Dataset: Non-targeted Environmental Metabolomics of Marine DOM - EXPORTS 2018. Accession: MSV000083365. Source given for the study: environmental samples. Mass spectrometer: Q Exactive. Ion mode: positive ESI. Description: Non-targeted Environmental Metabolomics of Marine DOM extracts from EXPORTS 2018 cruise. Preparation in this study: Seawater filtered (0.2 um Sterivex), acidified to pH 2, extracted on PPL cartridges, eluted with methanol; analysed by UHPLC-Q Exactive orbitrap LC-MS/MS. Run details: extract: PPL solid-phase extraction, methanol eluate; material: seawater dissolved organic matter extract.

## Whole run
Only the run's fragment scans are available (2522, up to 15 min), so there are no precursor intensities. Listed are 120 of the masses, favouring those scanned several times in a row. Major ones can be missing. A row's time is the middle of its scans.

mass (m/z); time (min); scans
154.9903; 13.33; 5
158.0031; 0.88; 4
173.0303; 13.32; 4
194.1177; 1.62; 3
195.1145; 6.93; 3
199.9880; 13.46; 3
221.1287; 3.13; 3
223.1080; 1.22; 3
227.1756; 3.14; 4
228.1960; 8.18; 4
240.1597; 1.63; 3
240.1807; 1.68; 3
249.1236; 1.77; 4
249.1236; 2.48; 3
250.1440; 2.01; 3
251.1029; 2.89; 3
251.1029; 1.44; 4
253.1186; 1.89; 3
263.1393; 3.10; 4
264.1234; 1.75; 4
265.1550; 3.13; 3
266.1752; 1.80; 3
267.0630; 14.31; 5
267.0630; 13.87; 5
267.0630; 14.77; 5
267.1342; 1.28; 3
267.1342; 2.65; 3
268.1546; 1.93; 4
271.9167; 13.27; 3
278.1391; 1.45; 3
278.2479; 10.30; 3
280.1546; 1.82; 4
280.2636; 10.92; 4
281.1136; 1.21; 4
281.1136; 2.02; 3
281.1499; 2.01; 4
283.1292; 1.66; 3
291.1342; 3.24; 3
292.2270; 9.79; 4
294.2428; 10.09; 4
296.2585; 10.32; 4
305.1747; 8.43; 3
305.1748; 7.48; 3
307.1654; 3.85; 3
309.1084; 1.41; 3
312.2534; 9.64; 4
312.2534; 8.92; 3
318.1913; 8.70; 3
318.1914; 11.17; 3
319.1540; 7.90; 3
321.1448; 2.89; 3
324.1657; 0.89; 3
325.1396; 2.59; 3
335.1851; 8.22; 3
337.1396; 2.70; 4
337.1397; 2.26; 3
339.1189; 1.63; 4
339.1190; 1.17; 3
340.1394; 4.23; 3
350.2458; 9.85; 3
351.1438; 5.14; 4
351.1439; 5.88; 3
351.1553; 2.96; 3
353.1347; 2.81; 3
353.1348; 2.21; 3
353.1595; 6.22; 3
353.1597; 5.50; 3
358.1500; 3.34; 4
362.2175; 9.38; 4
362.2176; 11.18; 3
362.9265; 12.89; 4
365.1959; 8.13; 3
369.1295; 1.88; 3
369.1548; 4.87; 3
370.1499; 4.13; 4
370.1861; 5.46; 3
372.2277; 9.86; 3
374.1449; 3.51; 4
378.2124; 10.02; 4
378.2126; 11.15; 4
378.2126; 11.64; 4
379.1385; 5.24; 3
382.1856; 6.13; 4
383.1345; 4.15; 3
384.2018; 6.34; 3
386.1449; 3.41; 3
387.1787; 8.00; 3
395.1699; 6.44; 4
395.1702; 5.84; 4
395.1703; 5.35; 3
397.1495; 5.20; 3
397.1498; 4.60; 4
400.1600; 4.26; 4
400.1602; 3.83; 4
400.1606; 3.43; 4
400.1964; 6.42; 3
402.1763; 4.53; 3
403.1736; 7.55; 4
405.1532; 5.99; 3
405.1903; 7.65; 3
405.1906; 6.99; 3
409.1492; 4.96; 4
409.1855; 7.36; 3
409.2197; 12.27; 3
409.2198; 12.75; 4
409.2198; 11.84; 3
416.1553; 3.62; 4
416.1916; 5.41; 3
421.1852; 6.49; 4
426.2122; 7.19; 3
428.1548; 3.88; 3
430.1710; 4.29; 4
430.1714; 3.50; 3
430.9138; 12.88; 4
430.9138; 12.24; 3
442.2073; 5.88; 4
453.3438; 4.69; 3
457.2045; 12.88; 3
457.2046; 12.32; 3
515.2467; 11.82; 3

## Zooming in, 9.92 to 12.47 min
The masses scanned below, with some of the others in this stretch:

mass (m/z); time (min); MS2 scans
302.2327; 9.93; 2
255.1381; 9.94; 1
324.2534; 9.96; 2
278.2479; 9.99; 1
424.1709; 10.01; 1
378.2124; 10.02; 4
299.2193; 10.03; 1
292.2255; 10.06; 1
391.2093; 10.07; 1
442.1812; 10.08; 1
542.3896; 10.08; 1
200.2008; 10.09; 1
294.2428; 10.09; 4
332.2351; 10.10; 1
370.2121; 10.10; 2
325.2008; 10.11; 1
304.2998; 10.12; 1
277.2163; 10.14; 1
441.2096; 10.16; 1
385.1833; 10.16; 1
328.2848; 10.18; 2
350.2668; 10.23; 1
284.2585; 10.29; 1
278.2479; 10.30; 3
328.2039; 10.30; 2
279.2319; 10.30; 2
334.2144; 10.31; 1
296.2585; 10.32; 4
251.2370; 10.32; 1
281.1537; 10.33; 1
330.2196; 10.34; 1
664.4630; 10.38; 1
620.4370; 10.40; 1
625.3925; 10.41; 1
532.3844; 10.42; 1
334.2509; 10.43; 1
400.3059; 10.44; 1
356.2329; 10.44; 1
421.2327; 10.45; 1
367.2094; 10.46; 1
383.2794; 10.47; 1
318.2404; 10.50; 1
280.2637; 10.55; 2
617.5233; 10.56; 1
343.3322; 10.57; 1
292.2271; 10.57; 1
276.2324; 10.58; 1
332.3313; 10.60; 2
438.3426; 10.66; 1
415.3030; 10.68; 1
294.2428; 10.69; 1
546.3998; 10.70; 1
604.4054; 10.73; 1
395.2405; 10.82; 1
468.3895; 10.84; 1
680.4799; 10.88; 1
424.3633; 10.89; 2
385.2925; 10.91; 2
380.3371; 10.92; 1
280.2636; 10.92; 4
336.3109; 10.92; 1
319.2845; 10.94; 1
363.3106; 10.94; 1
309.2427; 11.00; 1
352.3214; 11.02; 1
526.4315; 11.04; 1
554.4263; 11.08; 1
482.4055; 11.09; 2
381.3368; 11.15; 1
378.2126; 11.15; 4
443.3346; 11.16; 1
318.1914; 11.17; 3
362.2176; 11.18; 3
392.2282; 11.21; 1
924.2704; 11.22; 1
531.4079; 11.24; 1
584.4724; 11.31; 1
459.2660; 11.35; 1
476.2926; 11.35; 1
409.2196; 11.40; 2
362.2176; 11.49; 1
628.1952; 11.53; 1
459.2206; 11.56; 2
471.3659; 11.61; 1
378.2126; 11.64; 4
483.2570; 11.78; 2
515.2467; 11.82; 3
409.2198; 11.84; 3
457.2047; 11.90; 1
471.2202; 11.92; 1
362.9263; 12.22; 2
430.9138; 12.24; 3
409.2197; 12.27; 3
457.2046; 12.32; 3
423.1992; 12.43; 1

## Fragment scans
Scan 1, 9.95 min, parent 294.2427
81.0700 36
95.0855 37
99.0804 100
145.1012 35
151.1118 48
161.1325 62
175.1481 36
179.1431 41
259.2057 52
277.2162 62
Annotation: Ion formula C18H32NO2+; adduct and structure open. (p = 0.99).
Assigned peaks: m/z 81.0700 C6H9+; m/z 95.0855 C7H11+ (C11H21NO2 lost); m/z 99.0804 C6H11O+ (C12H21NO lost); m/z 145.1012 C11H13+; m/z 151.1118 C10H15O+ (C8H17NO lost); m/z 161.1325 C12H17+ (C6H15NO2 lost); m/z 175.1481 C13H19+ (C5H13NO2 lost); m/z 179.1431 C12H19O+ (C6H13NO lost); m/z 259.2057 C18H27O+ (H2O + NH3 lost); m/z 277.2162 C18H29O2+ (NH3 lost)

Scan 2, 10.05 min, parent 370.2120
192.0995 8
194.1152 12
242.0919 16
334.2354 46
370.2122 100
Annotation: Tentative composition C18H34ClNNaO3+. (p = 0.61).
Assigned peaks: m/z 192.0995 C9H15NNaO2+ (C9H19ClO lost); m/z 194.1152 C9H17NNaO2+ (C9H17ClO lost); m/z 242.0919 C10H18ClNNaO2+ (C8H16O lost); m/z 334.2354 C18H33NNaO3+ (HCl lost); m/z 370.2122 C18H34ClNNaO3+ precursor

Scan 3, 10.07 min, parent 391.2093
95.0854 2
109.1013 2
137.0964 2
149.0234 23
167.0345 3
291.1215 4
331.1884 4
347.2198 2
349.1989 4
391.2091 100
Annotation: Ion C20H32NaO6+, likely [M+Na]+ of C20H32O6; structure open. (p = 0.92).
Assigned peaks: m/z 95.0854 C7H11+; m/z 109.1013 C8H13+; m/z 137.0964 C9H13O+; m/z 149.0234 C8H5O3+; m/z 167.0345 C8H7O4+; m/z 291.1215 C14H20NaO5+ (C6H12O lost); m/z 331.1884 C18H28NaO4+ (C2H4O2 lost); m/z 347.2198 C19H32NaO4+ (CO2 lost); m/z 349.1989 C18H30NaO5+ (C2H2O lost); m/z 391.2091 C20H32NaO6+ precursor

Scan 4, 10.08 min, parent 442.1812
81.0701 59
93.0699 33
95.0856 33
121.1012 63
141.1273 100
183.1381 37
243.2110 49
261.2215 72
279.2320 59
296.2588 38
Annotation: By mass alone: 141.1273 C9H17O+, 121.1012 C9H13+, 95.0856 C7H11+, 93.0699 C7H9+, 81.0701 C6H9+. Ranked ion formulas (unconfirmed): C21H33NO5PS+, score 0.10. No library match.

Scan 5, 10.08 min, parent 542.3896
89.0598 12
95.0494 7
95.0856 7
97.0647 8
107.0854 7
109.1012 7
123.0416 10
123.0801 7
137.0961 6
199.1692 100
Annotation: [M+NH4]+ of C26H52O10; best candidate, uncertain: CCCCCCCCCC(=O)OCCOCCOCCOCCOCCOCCOCCOCCO. (p = 0.68).
Assigned peaks: m/z 89.0598 C4H9O2+; m/z 95.0494 C6H7O+; m/z 95.0856 C7H11+; m/z 97.0647 C6H9O+; m/z 107.0854 C8H11+; m/z 109.1012 C8H13+; m/z 137.0961 C9H13O+; m/z 199.1692 C12H23O2+
Possible structures for C26H52O10 [M+NH4]+ (probability): CCCCCCCCCC(=O)OCCOCCOCCOCCOCCOCCOCCOCCO, p=68%; none of these, p=32%

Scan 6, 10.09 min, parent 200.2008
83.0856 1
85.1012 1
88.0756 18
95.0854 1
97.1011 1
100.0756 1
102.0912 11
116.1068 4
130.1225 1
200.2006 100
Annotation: [M+H]+ of C12H25NO; probably Dodecanamide, CCCCCCCCCCCC(N)=O or a near isomer. (p = 0.82).
Assigned peaks: m/z 83.0856 C6H11+ (C6H15NO lost); m/z 88.0756 C4H10NO+ (C8H16 lost); m/z 100.0756 C5H10NO+ (C7H16 lost); m/z 102.0912 C5H12NO+ (C7H14 lost); m/z 116.1068 C6H14NO+ (C6H12 lost); m/z 130.1225 C7H16NO+ (C5H10 lost); m/z 200.2006 C12H26NO+ precursor

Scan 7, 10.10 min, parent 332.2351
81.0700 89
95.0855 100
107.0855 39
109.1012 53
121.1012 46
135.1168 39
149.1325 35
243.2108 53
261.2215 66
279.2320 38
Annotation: By mass alone: 149.1325 C11H17+, 135.1168 C10H15+, 121.1012 C9H13+, 109.1012 C8H13+, 107.0855 C8H11+, 95.0855 C7H11+, 81.0700 C6H9+. No confident formula. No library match.

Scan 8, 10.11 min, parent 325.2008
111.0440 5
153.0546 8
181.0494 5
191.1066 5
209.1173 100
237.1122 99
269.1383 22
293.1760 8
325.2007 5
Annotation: Ion C18H29O5+, likely [M+H]+ of C18H28O5; structure open. (p = 0.84).
Assigned peaks: m/z 111.0440 C6H7O2+; m/z 153.0546 C8H9O3+ (C10H20O2 lost); m/z 181.0494 C9H9O4+ (C9H20O lost); m/z 191.1066 C12H15O2+ (C6H14O3 lost); m/z 209.1173 C12H17O3+ (C6H12O2 lost); m/z 237.1122 C13H17O4+ (C5H12O lost); m/z 269.1383 C14H21O5+ (C4H8 lost); m/z 325.2007 C18H29O5+ precursor

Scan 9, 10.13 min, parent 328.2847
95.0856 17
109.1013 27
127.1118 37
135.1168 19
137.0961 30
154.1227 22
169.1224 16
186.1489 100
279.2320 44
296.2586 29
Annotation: Ion formula C19H38NO3+; adduct and structure open. (p = 0.99).
Assigned peaks: m/z 95.0856 C7H11+; m/z 109.1013 C8H13+; m/z 127.1118 C8H15O+; m/z 135.1168 C10H15+; m/z 137.0961 C9H13O+; m/z 154.1227 C9H16NO+ (C10H22O2 lost); m/z 169.1224 C10H17O2+ (C9H21NO lost); m/z 186.1489 C10H20NO2+ (C9H18O lost); m/z 279.2320 C18H31O2+; m/z 296.2586 C18H34NO2+ (CH4O lost)

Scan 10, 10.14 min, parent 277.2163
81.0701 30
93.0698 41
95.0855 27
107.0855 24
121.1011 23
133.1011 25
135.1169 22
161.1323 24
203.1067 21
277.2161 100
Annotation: Ion formula C18H29O2+; adduct and structure open. (p = 1.00).
Assigned peaks: m/z 81.0701 C6H9+ (C12H20O2 lost); m/z 93.0698 C7H9+ (C11H20O2 lost); m/z 95.0855 C7H11+ (C11H18O2 lost); m/z 107.0855 C8H11+ (C10H18O2 lost); m/z 121.1011 C9H13+ (C9H16O2 lost); m/z 133.1011 C10H13+ (C8H16O2 lost); m/z 135.1169 C10H15+ (C8H14O2 lost); m/z 161.1323 C12H17+ (C6H12O2 lost); m/z 277.2161 C18H29O2+ precursor

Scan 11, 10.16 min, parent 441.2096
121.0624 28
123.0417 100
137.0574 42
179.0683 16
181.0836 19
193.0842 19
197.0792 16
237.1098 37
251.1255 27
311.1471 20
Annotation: Ion C20H34NaO9+, likely [M+Na]+ of C20H34O9; structure open. (p = 0.85).
Assigned peaks: m/z 121.0624 C6H10NaO+; m/z 123.0417 C5H8NaO2+; m/z 137.0574 C6H10NaO2+; m/z 179.0683 C8H12NaO3+; m/z 181.0836 C8H14NaO3+; m/z 193.0842 C9H14NaO3+; m/z 197.0792 C8H14NaO4+; m/z 237.1098 C11H18NaO4+; m/z 251.1255 C12H20NaO4+ (C8H14O5 lost); m/z 311.1471 C14H24NaO6+ (C6H10O3 lost)

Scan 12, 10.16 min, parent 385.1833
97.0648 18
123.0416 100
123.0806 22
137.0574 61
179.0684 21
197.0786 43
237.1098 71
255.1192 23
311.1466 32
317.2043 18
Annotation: Tentative composition C17H30NaO8+. (p = 0.62).
Assigned peaks: m/z 97.0648 C6H9O+; m/z 123.0416 C5H8NaO2+; m/z 137.0574 C6H10NaO2+; m/z 179.0684 C8H12NaO3+; m/z 197.0786 C8H14NaO4+ (C9H16O4 lost); m/z 237.1098 C11H18NaO4+ (C6H12O4 lost); m/z 311.1466 C14H24NaO6+ (C3H6O2 lost)

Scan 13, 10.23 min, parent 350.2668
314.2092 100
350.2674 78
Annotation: Tentative composition C19H37NNaO3+. Another ion of the same compound would help confirm this.

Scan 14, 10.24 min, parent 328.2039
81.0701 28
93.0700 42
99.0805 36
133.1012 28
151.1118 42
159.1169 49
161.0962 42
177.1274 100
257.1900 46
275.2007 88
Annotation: By mass alone: 159.1169 C12H15+, 151.1118 C10H15O+, 133.1012 C10H13+, 99.0805 C6H11O+, 93.0700 C7H9+, 81.0701 C6H9+. Ranked ion formulas (unconfirmed): C18H31ClNO2+, score 0.10. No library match.

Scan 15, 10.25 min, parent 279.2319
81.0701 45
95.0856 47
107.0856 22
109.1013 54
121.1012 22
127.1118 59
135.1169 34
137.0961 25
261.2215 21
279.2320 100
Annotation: Ion formula C18H31O2+; adduct and structure open. (p = 1.00).
Assigned peaks: m/z 81.0701 C6H9+ (C12H22O2 lost); m/z 95.0856 C7H11+ (C11H20O2 lost); m/z 107.0856 C8H11+ (C10H20O2 lost); m/z 109.1013 C8H13+ (C10H18O2 lost); m/z 121.1012 C9H13+ (C9H18O2 lost); m/z 127.1118 C8H15O+ (C10H16O lost); m/z 135.1169 C10H15+ (C8H16O2 lost); m/z 137.0961 C9H13O+ (C9H18O lost); m/z 261.2215 C18H29O+ (H2O lost); m/z 279.2320 C18H31O2+ precursor

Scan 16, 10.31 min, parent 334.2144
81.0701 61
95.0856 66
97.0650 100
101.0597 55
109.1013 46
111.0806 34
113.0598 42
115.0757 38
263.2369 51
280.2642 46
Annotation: Tentative composition C18H33KNO2+. Another ion of the same compound would help confirm this. (p = 0.84).
Assigned peaks: m/z 81.0701 C6H9+; m/z 95.0856 C7H11+; m/z 97.0650 C6H9O+; m/z 101.0597 C5H9O2+; m/z 109.1013 C8H13+; m/z 111.0806 C7H11O+; m/z 113.0598 C6H9O2+; m/z 115.0757 C6H11O2+; m/z 263.2369 C18H31O+ (H2KNO lost)

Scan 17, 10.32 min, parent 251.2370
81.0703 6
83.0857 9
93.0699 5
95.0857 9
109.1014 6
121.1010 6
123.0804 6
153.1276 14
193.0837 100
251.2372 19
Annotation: Tentative composition C17H31O+. The call may need more than this one scan.

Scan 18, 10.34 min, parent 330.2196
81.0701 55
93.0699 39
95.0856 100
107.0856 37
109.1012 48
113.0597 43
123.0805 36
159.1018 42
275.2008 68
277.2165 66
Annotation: By mass alone: 113.0597 C6H9O2+, 109.1012 C8H13+, 107.0856 C8H11+, 95.0856 C7H11+, 93.0699 C7H9+, 81.0701 C6H9+. Ranked ion formulas (unconfirmed): C17H33NO3P+, score 0.23. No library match.

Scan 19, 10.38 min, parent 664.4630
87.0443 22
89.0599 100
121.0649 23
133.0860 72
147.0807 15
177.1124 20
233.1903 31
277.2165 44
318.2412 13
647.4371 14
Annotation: Ion C34H66NO11+, likely [M+NH4]+ of C34H62O11; structure open. (p = 0.97).
Assigned peaks: m/z 87.0443 C4H7O2+; m/z 89.0599 C4H9O2+; m/z 121.0649 C8H9O+; m/z 133.0860 C6H13O3+; m/z 147.0807 C10H11O+; m/z 177.1124 C8H17O4+; m/z 233.1903 C16H25O+; m/z 277.2165 C18H29O2+; m/z 647.4371 C34H63O11+ (NH3 lost)
Possible structures for C34H62O11 [M+NH4]+ (probability): Oxtoxynol-10, CC(C)(C)CC(C)(C)c1ccc(OCCOCCOCCOCCOCCOCCOCCOCCOCCOCCO)cc1, p=48%; CCCCCCCCc1ccc(OCCOCCOCCOCCOCCOCCOCCOCCOCCOCCO)cc1, p=10%; none of these, p=42%

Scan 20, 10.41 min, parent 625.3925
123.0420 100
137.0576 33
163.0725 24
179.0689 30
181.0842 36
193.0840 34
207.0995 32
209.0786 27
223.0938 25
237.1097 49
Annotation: Ion C32H58NaO10+, likely [M+Na]+ of C32H58O10; structure open. Another ion of the same compound would help confirm this. (p = 0.93).
Assigned peaks: m/z 123.0420 C5H8NaO2+; m/z 137.0576 C6H10NaO2+; m/z 163.0725 C8H12NaO2+; m/z 179.0689 C8H12NaO3+; m/z 181.0842 C8H14NaO3+; m/z 193.0840 C9H14NaO3+; m/z 207.0995 C10H16NaO3+; m/z 209.0786 C9H14NaO4+; m/z 223.0938 C10H16NaO4+; m/z 237.1097 C11H18NaO4+

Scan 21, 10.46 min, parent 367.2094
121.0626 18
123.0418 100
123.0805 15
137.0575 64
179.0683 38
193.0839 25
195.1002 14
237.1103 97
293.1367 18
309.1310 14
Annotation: Ion C18H32NaO6+, likely [M+Na]+ of C18H32O6; structure open. (p = 0.96).
Assigned peaks: m/z 121.0626 C6H10NaO+; m/z 123.0418 C5H8NaO2+; m/z 137.0575 C6H10NaO2+; m/z 179.0683 C8H12NaO3+ (C10H20O3 lost); m/z 193.0839 C9H14NaO3+ (C9H18O3 lost); m/z 195.1002 C9H16NaO3+ (C9H16O3 lost); m/z 237.1103 C11H18NaO4+ (C7H14O2 lost); m/z 293.1367 C14H22NaO5+ (C4H10O lost); m/z 309.1310 C14H22NaO6+ (C4H10 lost)

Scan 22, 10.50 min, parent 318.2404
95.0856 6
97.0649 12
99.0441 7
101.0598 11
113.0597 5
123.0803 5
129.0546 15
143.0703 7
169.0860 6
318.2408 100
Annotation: Ion formula C18H33NNaO2+; adduct and structure open. Another ion of the same compound would help confirm this. (p = 0.96).
Assigned peaks: m/z 95.0856 C7H11+; m/z 97.0649 C6H9O+; m/z 99.0441 C5H7O2+; m/z 101.0598 C5H9O2+; m/z 113.0597 C6H9O2+; m/z 318.2408 C18H33NNaO2+ precursor

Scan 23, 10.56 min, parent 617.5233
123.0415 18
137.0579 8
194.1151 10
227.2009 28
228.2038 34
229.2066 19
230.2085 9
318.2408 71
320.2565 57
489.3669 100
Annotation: Ion formula C36H70N2NaO4+; adduct and structure open. Another ion of the same compound would help confirm this. (p = 0.94).
Assigned peaks: m/z 123.0415 C5H8NaO2+; m/z 137.0579 C6H10NaO2+; m/z 194.1151 C9H17NNaO2+; m/z 227.2009 C14H27O2+; m/z 318.2408 C18H33NNaO2+; m/z 320.2565 C18H35NNaO2+; m/z 489.3669 C27H50N2NaO4+ (C9H20 lost)

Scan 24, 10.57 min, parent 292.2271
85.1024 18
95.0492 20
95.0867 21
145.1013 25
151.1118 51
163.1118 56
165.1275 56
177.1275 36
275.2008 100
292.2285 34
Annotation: Tentative composition C18H30NO2+. (p = 0.79).
Assigned peaks: m/z 95.0492 C6H7O+ (C12H23NO lost); m/z 145.1013 C11H13+ (C7H17NO2 lost); m/z 151.1118 C10H15O+ (C8H15NO lost); m/z 163.1118 C11H15O+ (C7H15NO lost); m/z 165.1275 C11H17O+ (C7H13NO lost); m/z 177.1275 C12H17O+ (C6H13NO lost); m/z 275.2008 C18H27O2+ (NH3 lost); m/z 292.2285 C18H30NO2+ precursor

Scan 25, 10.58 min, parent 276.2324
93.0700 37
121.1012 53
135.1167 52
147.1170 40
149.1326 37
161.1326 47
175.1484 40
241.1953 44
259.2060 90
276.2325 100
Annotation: Ion formula C18H30NO+; adduct and structure open. (p = 0.98).
Assigned peaks: m/z 93.0700 C7H9+ (C11H21NO lost); m/z 121.1012 C9H13+ (C9H17NO lost); m/z 135.1167 C10H15+ (C8H15NO lost); m/z 147.1170 C11H15+ (C7H15NO lost); m/z 149.1326 C11H17+ (C7H13NO lost); m/z 161.1326 C12H17+ (C6H13NO lost); m/z 175.1484 C13H19+ (C5H11NO lost); m/z 241.1953 C18H25+ (H2O + NH3 lost); m/z 259.2060 C18H27O+ (NH3 lost); m/z 276.2325 C18H30NO+ precursor

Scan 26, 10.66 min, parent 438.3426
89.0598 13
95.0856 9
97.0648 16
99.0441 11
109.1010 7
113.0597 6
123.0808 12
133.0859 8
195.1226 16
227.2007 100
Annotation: Ion C22H48NO7+, likely [M+NH4]+ of C22H44O7; structure open. (p = 0.96).
Assigned peaks: m/z 89.0598 C4H9O2+; m/z 95.0856 C7H11+; m/z 97.0648 C6H9O+; m/z 99.0441 C5H7O2+; m/z 109.1010 C8H13+; m/z 113.0597 C6H9O2+; m/z 133.0859 C6H13O3+; m/z 195.1226 C8H19O5+; m/z 227.2007 C14H27O2+
Possible structures for C22H44O7 [M+NH4]+ (probability): CCCCCCCCCCCC(=O)OCCOCCOCCOCCOCCO, p=44%; none of these, p=56%

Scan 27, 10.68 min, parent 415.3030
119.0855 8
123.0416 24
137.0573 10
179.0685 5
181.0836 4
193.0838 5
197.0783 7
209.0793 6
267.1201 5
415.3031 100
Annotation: Tentatively 2-[2-[2-[2-(2-undecoxyethoxy)ethoxy]ethoxy]ethoxy]ethanol, CCCCCCCCCCCOCCOCCOCCOCCOCCO or a related isomer (C21H44O6, [M+Na]+). Another ion of the same compound would help confirm this. (p = 0.54).
Assigned peaks: m/z 119.0855 C9H11+; m/z 415.3031 C21H44NaO6+ precursor

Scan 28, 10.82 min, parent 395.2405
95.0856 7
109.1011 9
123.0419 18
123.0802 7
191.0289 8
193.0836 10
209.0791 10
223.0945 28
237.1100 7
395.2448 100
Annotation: By mass alone: 109.1011 C8H13+, 95.0856 C7H11+. Ranked ion formulas (unconfirmed): C20H36NaO6+, score 0.15. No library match.

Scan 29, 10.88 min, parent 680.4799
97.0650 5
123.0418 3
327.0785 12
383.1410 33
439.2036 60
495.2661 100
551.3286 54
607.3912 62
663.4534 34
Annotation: [M+NH4]+ of C42H63O4P: Tris(2,4-di-tert-butylphenyl)phosphate, CC(C)(C)c1ccc(OP(=O)(Oc2ccc(C(C)(C)C)cc2C(C)(C)C)Oc2ccc(C(C)(C)C)cc2C(C)(C)C)c(C(C)(C)C)c1, or an isomer much like it. (p = 0.91).
Assigned peaks: m/z 97.0650 C6H9O+; m/z 327.0785 C18H16O4P+; m/z 383.1410 C22H24O4P+; m/z 439.2036 C26H32O4P+; m/z 495.2661 C30H40O4P+ (C12H27N lost); m/z 551.3286 C34H48O4P+ (C8H19N lost); m/z 607.3912 C38H56O4P+ (C4H11N lost); m/z 663.4534 C42H64O4P+ (NH3 lost)
Possible structures for C42H63O4P [M+NH4]+ (probability): Tris(2,4-di-tert-butylphenyl)phosphate, CC(C)(C)c1ccc(OP(=O)(Oc2ccc(C(C)(C)C)cc2C(C)(C)C)Oc2ccc(C(C)(C)C)cc2C(C)(C)C)c(C(C)(C)C)c1, p=42%; none of these, p=58%

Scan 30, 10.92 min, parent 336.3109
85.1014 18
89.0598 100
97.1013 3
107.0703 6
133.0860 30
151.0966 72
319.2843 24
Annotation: [M+NH4]+ of C18H38O4; probably Triethylene Glycol Monododecyl Ether, CCCCCCCCCCCCOCCOCCOCCO or a near isomer. (p = 0.72).
Assigned peaks: m/z 85.1014 C6H13+; m/z 107.0703 C4H11O3+; m/z 151.0966 C6H15O4+ (C12H27N lost); m/z 319.2843 C18H39O4+ (NH3 lost)

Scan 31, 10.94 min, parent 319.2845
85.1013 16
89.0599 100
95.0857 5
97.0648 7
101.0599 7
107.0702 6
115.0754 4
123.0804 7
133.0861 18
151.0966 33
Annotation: Comes out with scan 30, and the two masses fit one molecule, C18H38O4, as [M+NH4]+ there and [M+H]+ here. Level 3: C18H38O4 | [M+H]+ | Triethylene Glycol Monododecyl Ether or isomer | CCCCCCCCCCCCOCCOCCOCCO Chain, branch and double-bond positions are not determined.
Assigned peaks: m/z 85.1013 C6H13+; m/z 107.0702 C4H11O3+; m/z 151.0966 C6H15O4+ (C12H24 lost)

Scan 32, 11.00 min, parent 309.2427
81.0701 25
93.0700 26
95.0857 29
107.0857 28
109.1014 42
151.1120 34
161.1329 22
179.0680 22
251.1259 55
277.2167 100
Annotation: Tentatively the lipid FA 18:3;O methyl ester (C19H32O3, [M+H]+). (p = 0.68).
Assigned peaks: m/z 81.0701 C6H9+; m/z 93.0700 C7H9+; m/z 95.0857 C7H11+; m/z 107.0857 C8H11+; m/z 109.1014 C8H13+; m/z 151.1120 C10H15O+ (C9H18O2 lost); m/z 161.1329 C12H17+ (C7H16O3 lost); m/z 277.2167 C18H29O2+ (CH4O lost)

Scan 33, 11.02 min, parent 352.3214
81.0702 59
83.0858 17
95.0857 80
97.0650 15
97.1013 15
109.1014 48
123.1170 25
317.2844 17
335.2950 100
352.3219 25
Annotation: Tentatively the lipid FA 22:3 (C22H38O2, [M+NH4]+). (p = 0.55).
Assigned peaks: m/z 81.0702 C6H9+; m/z 83.0858 C6H11+; m/z 95.0857 C7H11+; m/z 97.0650 C6H9O+; m/z 97.1013 C7H13+; m/z 109.1014 C8H13+; m/z 123.1170 C9H15+; m/z 317.2844 C22H37O+ (H2O + NH3 lost); m/z 335.2950 C22H39O2+ (NH3 lost); m/z 352.3219 C22H42NO2+ precursor

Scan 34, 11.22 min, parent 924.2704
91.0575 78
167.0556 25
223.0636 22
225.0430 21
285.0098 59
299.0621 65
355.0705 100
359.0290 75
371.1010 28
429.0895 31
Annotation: Reads as siloxane background ion. (p = 0.95)

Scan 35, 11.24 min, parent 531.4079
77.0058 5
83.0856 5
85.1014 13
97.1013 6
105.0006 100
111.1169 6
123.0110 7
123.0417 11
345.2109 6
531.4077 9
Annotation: Ion C30H59O5S+, likely [M+H]+ of C30H58O5S; structure open. (p = 0.95). Class: Carboxylic acids and derivatives.
Assigned peaks: m/z 77.0058 C2H5OS+; m/z 83.0856 C6H11+; m/z 85.1014 C6H13+; m/z 97.1013 C7H13+; m/z 105.0006 C3H5O2S+; m/z 111.1169 C8H15+; m/z 123.0110 C3H7O3S+; m/z 531.4077 C30H59O5S+ precursor
Possible structures for C30H58O5S [M+H]+ (probability): Didodecyl 3,3'-sulphinylbispropionate, CCCCCCCCCCCCOC(=O)CC[S+]([O-])CCC(=O)OCCCCCCCCCCCC, p=44%; CCCCCCCCCCCCOC(=O)CCSCCC(=O)OCCCCCCC(O)CCCCC, p=4%; CCCCCCCCCCCCOC(=O)CCSCC(O)C(=O)OCCCCCCCCCCCC, p=3%; CCCCCCCCCCCCOC(=O)CCSCCC(=O)OCCCCCCCCCCCCO (in silico), p=3%; none of these, p=46%

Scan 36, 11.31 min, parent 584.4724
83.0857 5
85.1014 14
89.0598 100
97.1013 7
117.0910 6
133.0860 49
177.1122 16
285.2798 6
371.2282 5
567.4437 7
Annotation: Tentatively CCCCCCCCCCCCCCOCCOCCOCCOCCOCCOCCOCCOCCO or a related isomer (C30H62O9, [M+NH4]+). (p = 0.65).
Assigned peaks: m/z 83.0857 C6H11+; m/z 85.1014 C6H13+; m/z 89.0598 C4H9O2+; m/z 97.1013 C7H13+; m/z 117.0910 C6H13O2+; m/z 133.0860 C6H13O3+; m/z 177.1122 C8H17O4+; m/z 285.2798 C18H37O2+; m/z 371.2282 C16H35O9+

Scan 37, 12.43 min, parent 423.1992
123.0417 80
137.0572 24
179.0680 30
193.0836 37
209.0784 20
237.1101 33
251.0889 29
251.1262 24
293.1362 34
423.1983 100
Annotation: Ion C20H32NaO8+, likely [M+Na]+ of C20H32O8; structure open. (p = 0.84).
Assigned peaks: m/z 123.0417 C5H8NaO2+; m/z 137.0572 C6H10NaO2+; m/z 179.0680 C8H12NaO3+; m/z 193.0836 C9H14NaO3+; m/z 209.0784 C9H14NaO4+; m/z 237.1101 C11H18NaO4+ (C9H14O4 lost); m/z 251.0889 C11H16NaO5+ (C9H16O3 lost); m/z 251.1262 C12H20NaO4+ (C8H12O4 lost); m/z 293.1362 C14H22NaO5+ (C6H10O3 lost); m/z 423.1983 C20H32NaO8+ precursor

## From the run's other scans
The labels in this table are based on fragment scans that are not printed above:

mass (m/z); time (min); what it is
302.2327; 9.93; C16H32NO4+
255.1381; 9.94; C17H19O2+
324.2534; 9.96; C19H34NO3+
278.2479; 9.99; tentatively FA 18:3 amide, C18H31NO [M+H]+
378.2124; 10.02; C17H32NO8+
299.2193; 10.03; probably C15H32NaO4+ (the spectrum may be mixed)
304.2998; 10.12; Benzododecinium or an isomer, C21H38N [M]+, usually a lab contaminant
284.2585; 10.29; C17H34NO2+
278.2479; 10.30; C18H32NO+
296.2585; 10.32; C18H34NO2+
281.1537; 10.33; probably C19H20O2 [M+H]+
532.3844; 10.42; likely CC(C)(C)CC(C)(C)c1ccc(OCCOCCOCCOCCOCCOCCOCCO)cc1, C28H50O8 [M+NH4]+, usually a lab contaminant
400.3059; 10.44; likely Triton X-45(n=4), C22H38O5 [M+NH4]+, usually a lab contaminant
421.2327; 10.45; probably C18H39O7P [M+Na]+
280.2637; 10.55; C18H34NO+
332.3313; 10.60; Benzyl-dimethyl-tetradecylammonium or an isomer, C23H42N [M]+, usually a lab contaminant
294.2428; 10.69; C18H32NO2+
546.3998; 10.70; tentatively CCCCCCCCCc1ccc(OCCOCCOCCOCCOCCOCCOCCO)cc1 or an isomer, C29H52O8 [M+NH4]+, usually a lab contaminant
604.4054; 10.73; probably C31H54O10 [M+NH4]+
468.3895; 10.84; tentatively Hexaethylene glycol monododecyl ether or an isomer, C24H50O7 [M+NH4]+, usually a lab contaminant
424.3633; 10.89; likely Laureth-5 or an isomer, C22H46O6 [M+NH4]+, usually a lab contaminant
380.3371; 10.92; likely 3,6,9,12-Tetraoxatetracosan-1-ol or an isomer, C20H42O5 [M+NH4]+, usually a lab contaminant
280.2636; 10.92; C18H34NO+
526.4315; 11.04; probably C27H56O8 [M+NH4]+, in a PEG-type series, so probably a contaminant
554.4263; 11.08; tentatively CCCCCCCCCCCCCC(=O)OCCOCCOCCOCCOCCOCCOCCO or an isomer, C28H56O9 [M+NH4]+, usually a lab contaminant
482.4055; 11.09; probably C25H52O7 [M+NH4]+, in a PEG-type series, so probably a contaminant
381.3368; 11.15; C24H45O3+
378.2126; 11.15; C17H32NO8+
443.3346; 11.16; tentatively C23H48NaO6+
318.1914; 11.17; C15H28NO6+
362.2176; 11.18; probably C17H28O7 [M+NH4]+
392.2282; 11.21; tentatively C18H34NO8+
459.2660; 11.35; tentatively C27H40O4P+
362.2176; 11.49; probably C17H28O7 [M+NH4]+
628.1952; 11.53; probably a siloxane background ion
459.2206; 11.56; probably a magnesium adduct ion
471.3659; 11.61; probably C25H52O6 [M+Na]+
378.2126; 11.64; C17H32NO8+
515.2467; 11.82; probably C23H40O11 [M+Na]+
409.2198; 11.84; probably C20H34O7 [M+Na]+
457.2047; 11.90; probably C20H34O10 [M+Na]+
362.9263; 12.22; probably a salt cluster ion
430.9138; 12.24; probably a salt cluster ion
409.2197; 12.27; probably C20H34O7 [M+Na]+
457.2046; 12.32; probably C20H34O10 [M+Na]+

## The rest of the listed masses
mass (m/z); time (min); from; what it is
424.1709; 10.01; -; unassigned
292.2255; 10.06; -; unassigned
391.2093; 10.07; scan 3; probably C20H32O6 [M+Na]+
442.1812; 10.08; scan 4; unassigned
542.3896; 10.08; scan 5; tentatively CCCCCCCCCC(=O)OCCOCCOCCOCCOCCOCCOCCOCCO, C26H52O10 [M+NH4]+, usually a lab contaminant
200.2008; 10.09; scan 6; likely Dodecanamide or an isomer, C12H25NO [M+H]+, usually a lab contaminant
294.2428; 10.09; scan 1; C18H32NO2+
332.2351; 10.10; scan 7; unassigned
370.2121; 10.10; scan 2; tentatively C18H34ClNNaO3+
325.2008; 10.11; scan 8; probably C18H28O5 [M+H]+
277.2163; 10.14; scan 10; C18H29O2+
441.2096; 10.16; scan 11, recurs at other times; probably C20H34O9 [M+Na]+ (perhaps background, or a peak's tail)
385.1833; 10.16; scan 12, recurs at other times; tentatively C17H30NaO8+ (perhaps background, or a peak's tail)
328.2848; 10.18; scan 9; C19H38NO3+
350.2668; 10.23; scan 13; tentatively C19H37NNaO3+
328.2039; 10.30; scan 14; unassigned
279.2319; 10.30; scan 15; C18H31O2+
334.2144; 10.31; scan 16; tentatively C18H33KNO2+
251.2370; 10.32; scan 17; tentatively C17H31O+
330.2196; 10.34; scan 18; unassigned
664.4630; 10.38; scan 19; probably C34H62O11 [M+NH4]+
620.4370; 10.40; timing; probably [M+NH4]+ of the molecule that gives 625.3925 (C32H58O10)
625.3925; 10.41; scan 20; probably C32H58O10 [M+Na]+
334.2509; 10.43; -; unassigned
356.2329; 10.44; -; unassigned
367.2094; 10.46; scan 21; probably C18H32O6 [M+Na]+
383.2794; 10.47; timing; probably [M+H]+ of the molecule that gives 400.3059 (likely Triton X-45(n=4)), usually a lab contaminant
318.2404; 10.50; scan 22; probably C18H33NNaO2+
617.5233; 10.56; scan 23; probably C36H70N2NaO4+
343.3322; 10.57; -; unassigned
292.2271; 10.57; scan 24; tentatively C18H30NO2+
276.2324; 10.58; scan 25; C18H30NO+
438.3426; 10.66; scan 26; probably C22H44O7 [M+NH4]+
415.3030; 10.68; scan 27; tentatively 2-[2-[2-[2-(2-undecoxyethoxy)ethoxy]ethoxy]ethoxy]ethanol or an isomer, C21H44O6 [M+Na]+, usually a lab contaminant
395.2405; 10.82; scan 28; unassigned
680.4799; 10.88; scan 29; Tris(2,4-di-tert-butylphenyl)phosphate or an isomer, C42H63O4P [M+NH4]+, usually a lab contaminant
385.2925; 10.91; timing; probably [M+Na]+ of the molecule that gives 380.3371 (likely 3,6,9,12-Tetraoxatetracosan-1-ol or an isomer), usually a lab contaminant
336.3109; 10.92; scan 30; likely Triethylene Glycol Monododecyl Ether or an isomer, C18H38O4 [M+NH4]+, usually a lab contaminant
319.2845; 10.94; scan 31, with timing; probably [M+H]+ of the molecule that gives 336.3109 (likely Triethylene Glycol Monododecyl Ether or an isomer), usually a lab contaminant
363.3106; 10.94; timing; probably [M+H]+ of the molecule that gives 380.3371 (likely 3,6,9,12-Tetraoxatetracosan-1-ol or an isomer), usually a lab contaminant
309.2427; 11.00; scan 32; tentatively FA 18:3;O methyl ester, C19H32O3 [M+H]+
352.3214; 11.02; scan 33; tentatively FA 22:3, C22H38O2 [M+NH4]+
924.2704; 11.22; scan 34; probably a siloxane background ion
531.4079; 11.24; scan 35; probably C30H58O5S [M+H]+
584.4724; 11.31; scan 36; tentatively CCCCCCCCCCCCCCOCCOCCOCCOCCOCCOCCOCCOCCO or an isomer, C30H62O9 [M+NH4]+, usually a lab contaminant
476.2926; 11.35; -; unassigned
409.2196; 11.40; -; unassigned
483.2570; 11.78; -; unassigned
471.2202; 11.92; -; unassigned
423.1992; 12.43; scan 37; probably C20H32O8 [M+Na]+

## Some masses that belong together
- At 10.41 min, 2 masses probably come from one molecule, C32H58O10: 625.3925 [M+Na]+ and 620.4370 [M+NH4]+.
- At 10.44 min, 2 masses probably come from one molecule, likely Triton X-45(n=4) (C22H38O5), usually a lab contaminant: 400.3059 [M+NH4]+ and 383.2794 [M+H]+.
- At 10.92 min, 3 masses probably come from one molecule, likely 3,6,9,12-Tetraoxatetracosan-1-ol or an isomer (C20H42O5), usually a lab contaminant: 380.3371 [M+NH4]+, 363.3106 [M+H]+ and 385.2925 [M+Na]+.
- At 10.92 min, 2 masses probably come from one molecule, likely Triethylene Glycol Monododecyl Ether or an isomer (C18H38O4), usually a lab contaminant: 336.3109 [M+NH4]+ and 319.2845 [M+H]+.